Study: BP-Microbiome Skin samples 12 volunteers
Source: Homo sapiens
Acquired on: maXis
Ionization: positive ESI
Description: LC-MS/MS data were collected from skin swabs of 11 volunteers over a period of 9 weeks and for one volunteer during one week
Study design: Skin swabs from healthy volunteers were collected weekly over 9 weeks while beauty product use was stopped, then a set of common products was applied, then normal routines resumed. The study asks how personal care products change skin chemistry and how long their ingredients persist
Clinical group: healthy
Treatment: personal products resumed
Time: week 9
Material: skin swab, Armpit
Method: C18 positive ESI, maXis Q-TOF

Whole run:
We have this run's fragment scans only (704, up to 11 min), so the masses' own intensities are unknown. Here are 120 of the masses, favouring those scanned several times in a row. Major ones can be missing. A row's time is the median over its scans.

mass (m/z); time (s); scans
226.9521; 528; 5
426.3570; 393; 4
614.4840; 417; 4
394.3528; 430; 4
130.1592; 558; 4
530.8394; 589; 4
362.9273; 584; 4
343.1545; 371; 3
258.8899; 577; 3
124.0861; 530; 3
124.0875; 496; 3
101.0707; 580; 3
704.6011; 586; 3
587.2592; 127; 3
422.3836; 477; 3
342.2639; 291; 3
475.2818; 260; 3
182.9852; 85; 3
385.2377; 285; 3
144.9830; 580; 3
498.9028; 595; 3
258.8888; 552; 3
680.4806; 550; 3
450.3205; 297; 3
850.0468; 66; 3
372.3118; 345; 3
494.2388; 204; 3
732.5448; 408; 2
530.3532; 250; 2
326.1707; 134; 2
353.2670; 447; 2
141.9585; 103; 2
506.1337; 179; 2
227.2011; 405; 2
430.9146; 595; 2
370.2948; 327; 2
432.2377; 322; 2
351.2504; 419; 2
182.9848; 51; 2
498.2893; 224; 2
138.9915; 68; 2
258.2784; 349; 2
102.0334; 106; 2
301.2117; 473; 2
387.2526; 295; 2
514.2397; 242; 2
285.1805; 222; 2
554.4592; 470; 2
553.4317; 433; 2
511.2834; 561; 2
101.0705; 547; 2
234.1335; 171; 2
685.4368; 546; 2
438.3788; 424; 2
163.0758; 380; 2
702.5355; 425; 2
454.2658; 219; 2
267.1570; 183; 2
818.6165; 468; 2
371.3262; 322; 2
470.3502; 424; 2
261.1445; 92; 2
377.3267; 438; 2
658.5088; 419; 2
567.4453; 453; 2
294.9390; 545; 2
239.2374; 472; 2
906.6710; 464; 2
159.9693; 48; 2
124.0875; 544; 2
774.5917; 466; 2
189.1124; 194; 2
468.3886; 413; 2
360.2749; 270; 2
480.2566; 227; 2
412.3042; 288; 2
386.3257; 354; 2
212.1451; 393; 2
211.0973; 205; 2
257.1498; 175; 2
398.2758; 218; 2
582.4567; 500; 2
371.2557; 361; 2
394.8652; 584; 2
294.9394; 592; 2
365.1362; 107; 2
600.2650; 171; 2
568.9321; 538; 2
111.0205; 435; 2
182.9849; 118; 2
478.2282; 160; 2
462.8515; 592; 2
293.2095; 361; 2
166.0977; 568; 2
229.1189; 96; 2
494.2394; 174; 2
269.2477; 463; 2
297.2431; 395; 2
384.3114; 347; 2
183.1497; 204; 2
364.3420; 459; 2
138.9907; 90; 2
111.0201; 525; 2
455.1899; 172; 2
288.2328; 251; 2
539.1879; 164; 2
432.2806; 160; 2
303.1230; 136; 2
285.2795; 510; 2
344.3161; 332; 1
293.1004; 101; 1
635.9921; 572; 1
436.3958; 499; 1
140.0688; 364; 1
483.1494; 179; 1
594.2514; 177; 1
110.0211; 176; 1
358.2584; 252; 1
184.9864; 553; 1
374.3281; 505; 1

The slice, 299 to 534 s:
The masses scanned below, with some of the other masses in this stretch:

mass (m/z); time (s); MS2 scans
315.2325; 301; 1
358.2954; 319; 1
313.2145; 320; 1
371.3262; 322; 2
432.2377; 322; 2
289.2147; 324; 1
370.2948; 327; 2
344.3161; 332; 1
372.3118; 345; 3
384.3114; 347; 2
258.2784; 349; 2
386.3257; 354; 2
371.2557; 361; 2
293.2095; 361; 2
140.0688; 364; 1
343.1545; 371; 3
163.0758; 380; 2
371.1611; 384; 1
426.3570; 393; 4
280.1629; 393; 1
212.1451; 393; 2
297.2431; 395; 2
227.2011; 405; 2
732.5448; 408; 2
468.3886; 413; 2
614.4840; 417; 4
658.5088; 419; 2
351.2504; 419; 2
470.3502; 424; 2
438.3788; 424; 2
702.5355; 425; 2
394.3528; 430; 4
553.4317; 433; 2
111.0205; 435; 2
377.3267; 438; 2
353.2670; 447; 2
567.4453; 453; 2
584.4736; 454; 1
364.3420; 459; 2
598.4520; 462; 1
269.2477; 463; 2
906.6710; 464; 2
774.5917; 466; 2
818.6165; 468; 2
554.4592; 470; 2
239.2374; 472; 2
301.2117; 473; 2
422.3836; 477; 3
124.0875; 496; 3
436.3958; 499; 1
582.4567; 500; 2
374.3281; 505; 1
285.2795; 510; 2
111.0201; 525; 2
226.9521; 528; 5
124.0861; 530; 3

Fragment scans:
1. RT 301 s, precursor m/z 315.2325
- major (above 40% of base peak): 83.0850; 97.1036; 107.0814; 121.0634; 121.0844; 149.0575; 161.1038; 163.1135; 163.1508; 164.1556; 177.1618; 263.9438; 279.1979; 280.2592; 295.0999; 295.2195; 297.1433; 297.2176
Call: Best ion formula, uncertain: C21H31O2+. Much of the strong signal is not assigned to this ion.

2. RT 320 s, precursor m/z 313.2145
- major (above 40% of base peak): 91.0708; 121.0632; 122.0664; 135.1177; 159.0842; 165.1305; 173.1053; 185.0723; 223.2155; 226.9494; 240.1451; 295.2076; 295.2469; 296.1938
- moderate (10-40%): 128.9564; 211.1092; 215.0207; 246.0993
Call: Composition C21H29O2+; not identified further. A better scan would help confirm this. Much of the strong signal is not assigned to this ion.

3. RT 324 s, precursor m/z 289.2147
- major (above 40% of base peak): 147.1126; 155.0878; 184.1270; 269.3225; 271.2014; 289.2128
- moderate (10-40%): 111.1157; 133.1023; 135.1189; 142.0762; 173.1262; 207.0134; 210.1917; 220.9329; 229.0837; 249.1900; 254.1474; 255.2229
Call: Best ion formula, uncertain: C19H29O2+. A better scan would help confirm this. Much of the strong signal is not assigned to this ion.

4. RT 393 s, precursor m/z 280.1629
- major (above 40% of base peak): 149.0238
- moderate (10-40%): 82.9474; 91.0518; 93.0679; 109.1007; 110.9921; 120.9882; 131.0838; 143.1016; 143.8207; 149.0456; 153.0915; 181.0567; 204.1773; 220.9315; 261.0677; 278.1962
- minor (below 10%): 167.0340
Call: Best ion formula, uncertain: C16H23O4+. What was isolated is the M+1 isotope of that ion.

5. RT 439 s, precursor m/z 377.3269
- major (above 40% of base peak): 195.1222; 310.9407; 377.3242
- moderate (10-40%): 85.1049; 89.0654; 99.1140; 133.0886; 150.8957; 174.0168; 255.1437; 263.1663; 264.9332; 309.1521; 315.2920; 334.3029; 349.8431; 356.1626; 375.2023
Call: Best ion formula, uncertain: C21H45O5+. A better scan would help confirm this. Much of the strong signal is not assigned to this ion.

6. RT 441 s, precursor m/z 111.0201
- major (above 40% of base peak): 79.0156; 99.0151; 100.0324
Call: Best ion formula, uncertain: C2H8O3P+. A better scan would help confirm this. Much of the strong signal is not assigned to this ion.

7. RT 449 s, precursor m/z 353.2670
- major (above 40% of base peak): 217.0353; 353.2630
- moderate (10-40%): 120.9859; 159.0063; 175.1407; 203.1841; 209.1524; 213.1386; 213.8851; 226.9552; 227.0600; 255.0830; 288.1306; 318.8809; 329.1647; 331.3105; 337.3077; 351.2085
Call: Composition C19H38NaO4+; not identified further. Another ion of the same compound would help confirm this. Much of the strong signal is not assigned to this ion.

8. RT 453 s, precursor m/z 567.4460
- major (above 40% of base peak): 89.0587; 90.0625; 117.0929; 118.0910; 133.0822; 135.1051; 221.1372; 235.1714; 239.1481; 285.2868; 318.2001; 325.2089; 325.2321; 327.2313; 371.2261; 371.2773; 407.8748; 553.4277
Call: Best ion formula, uncertain: C30H63O9+. A better scan would help confirm this. Much of the strong signal is not assigned to this ion.

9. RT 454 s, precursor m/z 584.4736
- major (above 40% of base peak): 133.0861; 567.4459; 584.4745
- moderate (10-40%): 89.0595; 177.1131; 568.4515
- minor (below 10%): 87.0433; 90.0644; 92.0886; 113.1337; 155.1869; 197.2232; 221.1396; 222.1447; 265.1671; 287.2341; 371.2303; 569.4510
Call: C30H66NO9+; most likely C30H62O9 as [M+NH4]+. No structure assigned. Confidence 0.90. Likely class: Organooxygen compounds.
Peaks: 87.0433 C4H7O2+; 89.0595 C4H9O2+; 113.1337 C8H17+; 133.0861 C6H13O3+; 177.1131 C8H17O4+; 221.1396 C10H21O5+; 287.2341 C20H31O+; 371.2303 C16H35O9+; 567.4459 C30H63O9+ loss of NH3; 584.4745 C30H66NO9+ precursor
Candidates for C30H62O9 [M+NH4]+, with the chance of each: CCCCCCCCCCCCCCOCCOCCOCCOCCOCCOCCOCCOCCO, p=0.51; other, p=0.49

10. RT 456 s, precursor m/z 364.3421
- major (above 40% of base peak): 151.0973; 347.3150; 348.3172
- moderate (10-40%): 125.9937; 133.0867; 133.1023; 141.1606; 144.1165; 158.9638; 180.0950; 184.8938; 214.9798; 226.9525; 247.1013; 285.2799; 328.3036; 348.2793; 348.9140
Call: Best ion formula, uncertain: C20H46NO4+. A better scan would help confirm this.

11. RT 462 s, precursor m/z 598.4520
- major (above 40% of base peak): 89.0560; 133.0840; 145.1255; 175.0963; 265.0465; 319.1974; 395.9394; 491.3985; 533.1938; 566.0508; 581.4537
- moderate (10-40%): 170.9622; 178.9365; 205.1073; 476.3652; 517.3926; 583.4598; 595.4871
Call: Best ion formula, uncertain: C30H64NO10+. This spectrum alone may not be enough to confirm it. Much of the strong signal is not assigned to this ion.

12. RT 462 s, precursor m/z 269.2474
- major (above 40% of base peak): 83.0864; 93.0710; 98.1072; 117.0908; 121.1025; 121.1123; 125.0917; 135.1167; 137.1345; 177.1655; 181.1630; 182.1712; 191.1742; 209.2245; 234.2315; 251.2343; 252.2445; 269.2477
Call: Best ion formula, uncertain: C17H33O2+. Much of the strong signal is not assigned to this ion.

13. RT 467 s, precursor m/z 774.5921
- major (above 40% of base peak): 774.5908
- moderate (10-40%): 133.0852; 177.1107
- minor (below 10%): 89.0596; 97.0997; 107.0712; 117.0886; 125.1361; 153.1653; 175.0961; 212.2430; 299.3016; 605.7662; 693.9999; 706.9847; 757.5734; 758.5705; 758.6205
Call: Best ion formula, uncertain: C39H84NO13+.

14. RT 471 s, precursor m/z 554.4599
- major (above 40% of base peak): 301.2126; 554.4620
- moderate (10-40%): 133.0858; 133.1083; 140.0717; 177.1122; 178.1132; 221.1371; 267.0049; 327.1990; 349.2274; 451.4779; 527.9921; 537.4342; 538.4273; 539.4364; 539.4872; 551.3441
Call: Composition C29H64NO8+; not identified further. A better scan would help confirm this.

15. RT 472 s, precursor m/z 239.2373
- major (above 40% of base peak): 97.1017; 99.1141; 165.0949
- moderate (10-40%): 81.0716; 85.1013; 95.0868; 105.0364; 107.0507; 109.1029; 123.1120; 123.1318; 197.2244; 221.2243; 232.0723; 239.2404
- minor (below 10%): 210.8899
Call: C16H31O+; most likely C16H30O as [M+H]+. No structure assigned. Much of the strong signal is not assigned to this ion.

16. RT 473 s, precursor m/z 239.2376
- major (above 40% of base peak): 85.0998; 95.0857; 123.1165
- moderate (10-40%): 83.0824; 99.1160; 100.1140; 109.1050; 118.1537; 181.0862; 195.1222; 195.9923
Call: C16H31O+; most likely C16H30O as [M+H]+. No structure assigned. Confidence 0.95.
Peaks: 85.0998 C6H13+ loss of C10H18O; 95.0857 C7H11+ loss of C9H20O; 99.1160 C7H15+ loss of C9H16O; 123.1165 C9H15+ loss of C7H16O
Candidates for C16H30O [M+H]+, with the chance of each: Muscone, CC1CCCCCCCCCCCCC(=O)C1, p=0.44; 14-Methylpentadec-10-en-2-one, CC(=O)CCCCCCCC=CCCC(C)C, p=0.05; hexadec-5-yn-7-ol, CCCCC#CC(O)CCCCCCCCC, p=0.03; other, p=0.48

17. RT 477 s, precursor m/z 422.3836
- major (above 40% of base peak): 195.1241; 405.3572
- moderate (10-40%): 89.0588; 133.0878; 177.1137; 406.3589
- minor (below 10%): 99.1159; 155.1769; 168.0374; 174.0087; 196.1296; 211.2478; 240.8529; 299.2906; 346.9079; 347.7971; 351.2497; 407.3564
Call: [M+NH4]+ of C23H48O5; a weak lead is 2-[2-[2-(2-pentadecoxyethoxy)ethoxy]ethoxy]ethanol, CCCCCCCCCCCCCCCOCCOCCOCCOCCO or something close to it. Confidence 0.61. Likely class: Organooxygen compounds.
Peaks: 99.1159 C7H15+; 195.1241 C8H19O5+; 405.3572 C23H49O5+ loss of NH3

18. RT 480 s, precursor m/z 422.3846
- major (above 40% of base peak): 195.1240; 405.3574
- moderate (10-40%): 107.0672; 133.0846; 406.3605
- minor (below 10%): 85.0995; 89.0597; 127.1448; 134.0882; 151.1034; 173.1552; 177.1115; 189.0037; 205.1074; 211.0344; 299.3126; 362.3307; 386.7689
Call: Best ion formula, uncertain: C23H52NO5+. Confidence 0.58.
Peaks: 195.1240 C8H19O5+; 405.3574 C23H49O5+ loss of NH3
Candidates for C23H48O5 [M+NH4]+, with the chance of each: 2-[2-[2-(2-pentadecoxyethoxy)ethoxy]ethoxy]ethanol, CCCCCCCCCCCCCCCOCCOCCOCCOCCO, p=0.38; other, p=0.62

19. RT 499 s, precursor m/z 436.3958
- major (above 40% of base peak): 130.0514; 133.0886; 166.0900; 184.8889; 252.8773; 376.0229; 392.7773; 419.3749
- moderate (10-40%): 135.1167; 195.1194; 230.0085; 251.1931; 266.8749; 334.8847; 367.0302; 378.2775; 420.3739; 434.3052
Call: Best ion formula, uncertain: C24H54NO5+. A better scan would help confirm this. Much of the strong signal is not assigned to this ion.

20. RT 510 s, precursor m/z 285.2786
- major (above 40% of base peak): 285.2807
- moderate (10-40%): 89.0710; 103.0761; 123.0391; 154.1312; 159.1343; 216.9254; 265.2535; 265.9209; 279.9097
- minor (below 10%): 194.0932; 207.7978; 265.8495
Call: Best ion formula, uncertain: C18H37O2+. A better scan would help confirm this.

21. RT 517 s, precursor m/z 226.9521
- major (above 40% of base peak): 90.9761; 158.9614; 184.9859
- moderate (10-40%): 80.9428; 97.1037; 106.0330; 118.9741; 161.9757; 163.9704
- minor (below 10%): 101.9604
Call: Reads as salt cluster ion. A better scan would help confirm this. Confidence 0.78.

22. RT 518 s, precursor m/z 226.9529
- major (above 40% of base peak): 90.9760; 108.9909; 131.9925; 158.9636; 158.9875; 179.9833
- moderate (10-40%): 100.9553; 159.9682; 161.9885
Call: Reads as salt cluster ion. A better scan would help confirm this. Confidence 0.78.

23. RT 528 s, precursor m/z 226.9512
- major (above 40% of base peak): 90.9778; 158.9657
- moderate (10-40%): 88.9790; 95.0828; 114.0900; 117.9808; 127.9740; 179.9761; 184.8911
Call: Reads as salt cluster ion. A better scan would help confirm this. Confidence 0.78.

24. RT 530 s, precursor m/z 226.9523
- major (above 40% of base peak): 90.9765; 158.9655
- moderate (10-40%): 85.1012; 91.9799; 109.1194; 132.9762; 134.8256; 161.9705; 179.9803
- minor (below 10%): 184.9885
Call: Reads as salt cluster ion. Confidence 0.80.

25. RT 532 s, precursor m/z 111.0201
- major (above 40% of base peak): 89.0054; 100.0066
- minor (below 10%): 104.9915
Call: Best ion formula, uncertain: C2H8O3P+. A better scan would help confirm this. Much of the strong signal is not assigned to this ion.

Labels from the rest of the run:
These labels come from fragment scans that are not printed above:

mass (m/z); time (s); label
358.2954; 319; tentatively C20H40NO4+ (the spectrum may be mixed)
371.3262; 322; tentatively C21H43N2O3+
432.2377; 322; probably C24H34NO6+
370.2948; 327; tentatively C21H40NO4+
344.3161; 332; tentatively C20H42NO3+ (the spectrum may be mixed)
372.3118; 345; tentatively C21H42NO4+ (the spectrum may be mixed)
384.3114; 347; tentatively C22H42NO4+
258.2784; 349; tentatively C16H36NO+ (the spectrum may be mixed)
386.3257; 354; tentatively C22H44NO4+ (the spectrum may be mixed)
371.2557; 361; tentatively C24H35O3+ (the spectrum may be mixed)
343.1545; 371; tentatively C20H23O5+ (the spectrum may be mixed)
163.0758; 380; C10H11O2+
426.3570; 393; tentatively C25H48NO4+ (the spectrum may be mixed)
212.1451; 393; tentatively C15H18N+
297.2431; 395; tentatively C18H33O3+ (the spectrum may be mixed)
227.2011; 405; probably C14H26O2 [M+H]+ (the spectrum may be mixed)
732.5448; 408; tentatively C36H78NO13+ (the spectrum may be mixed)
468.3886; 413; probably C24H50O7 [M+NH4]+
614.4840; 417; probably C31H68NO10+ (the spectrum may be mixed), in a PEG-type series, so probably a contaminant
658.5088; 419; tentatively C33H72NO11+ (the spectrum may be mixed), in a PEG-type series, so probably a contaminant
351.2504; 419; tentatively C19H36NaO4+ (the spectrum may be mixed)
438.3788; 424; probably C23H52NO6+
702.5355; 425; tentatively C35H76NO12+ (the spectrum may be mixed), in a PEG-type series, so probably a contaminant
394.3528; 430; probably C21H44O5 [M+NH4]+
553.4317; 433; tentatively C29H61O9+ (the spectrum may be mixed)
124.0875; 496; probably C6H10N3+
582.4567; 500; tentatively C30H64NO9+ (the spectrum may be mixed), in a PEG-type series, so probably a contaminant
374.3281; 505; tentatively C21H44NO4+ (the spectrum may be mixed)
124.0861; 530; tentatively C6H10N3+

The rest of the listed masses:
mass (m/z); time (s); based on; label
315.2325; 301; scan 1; tentatively C21H31O2+ (the spectrum may be mixed)
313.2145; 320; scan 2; probably C21H29O2+ (the spectrum may be mixed)
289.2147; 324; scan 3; tentatively C19H29O2+ (the spectrum may be mixed)
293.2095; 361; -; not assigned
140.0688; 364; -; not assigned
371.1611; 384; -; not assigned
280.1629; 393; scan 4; perhaps an isotope peak of C16H23O4+
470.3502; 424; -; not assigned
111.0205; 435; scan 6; tentatively C2H8O3P+ (the spectrum may be mixed)
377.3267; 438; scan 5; tentatively C21H45O5+ (the spectrum may be mixed)
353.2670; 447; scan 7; probably C19H38NaO4+ (the spectrum may be mixed)
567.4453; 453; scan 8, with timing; probably [M+H]+ of the molecule that gives 584.4736 (C30H62O9)
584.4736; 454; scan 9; probably C30H62O9 [M+NH4]+
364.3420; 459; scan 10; tentatively C20H46NO4+
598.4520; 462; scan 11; tentatively C30H64NO10+ (the spectrum may be mixed)
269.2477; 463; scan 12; tentatively C17H33O2+ (the spectrum may be mixed)
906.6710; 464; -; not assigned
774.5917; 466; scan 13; tentatively C39H84NO13+
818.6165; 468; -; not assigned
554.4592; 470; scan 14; probably C29H64NO8+
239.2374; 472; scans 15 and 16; probably C16H30O [M+H]+ (the spectrum may be mixed)
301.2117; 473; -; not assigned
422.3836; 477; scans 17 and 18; tentatively 2-[2-[2-(2-pentadecoxyethoxy)ethoxy]ethoxy]ethanol or an isomer, C23H48O5 [M+NH4]+, usually a lab contaminant
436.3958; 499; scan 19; tentatively C24H54NO5+ (the spectrum may be mixed)
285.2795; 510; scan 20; tentatively C18H37O2+
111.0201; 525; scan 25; tentatively C2H8O3P+ (the spectrum may be mixed)
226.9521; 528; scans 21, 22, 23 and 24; probably a salt cluster ion

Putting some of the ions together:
- At 454 s, 2 masses probably come from one molecule, C30H62O9: 584.4736 [M+NH4]+ and 567.4453 [M+H]+.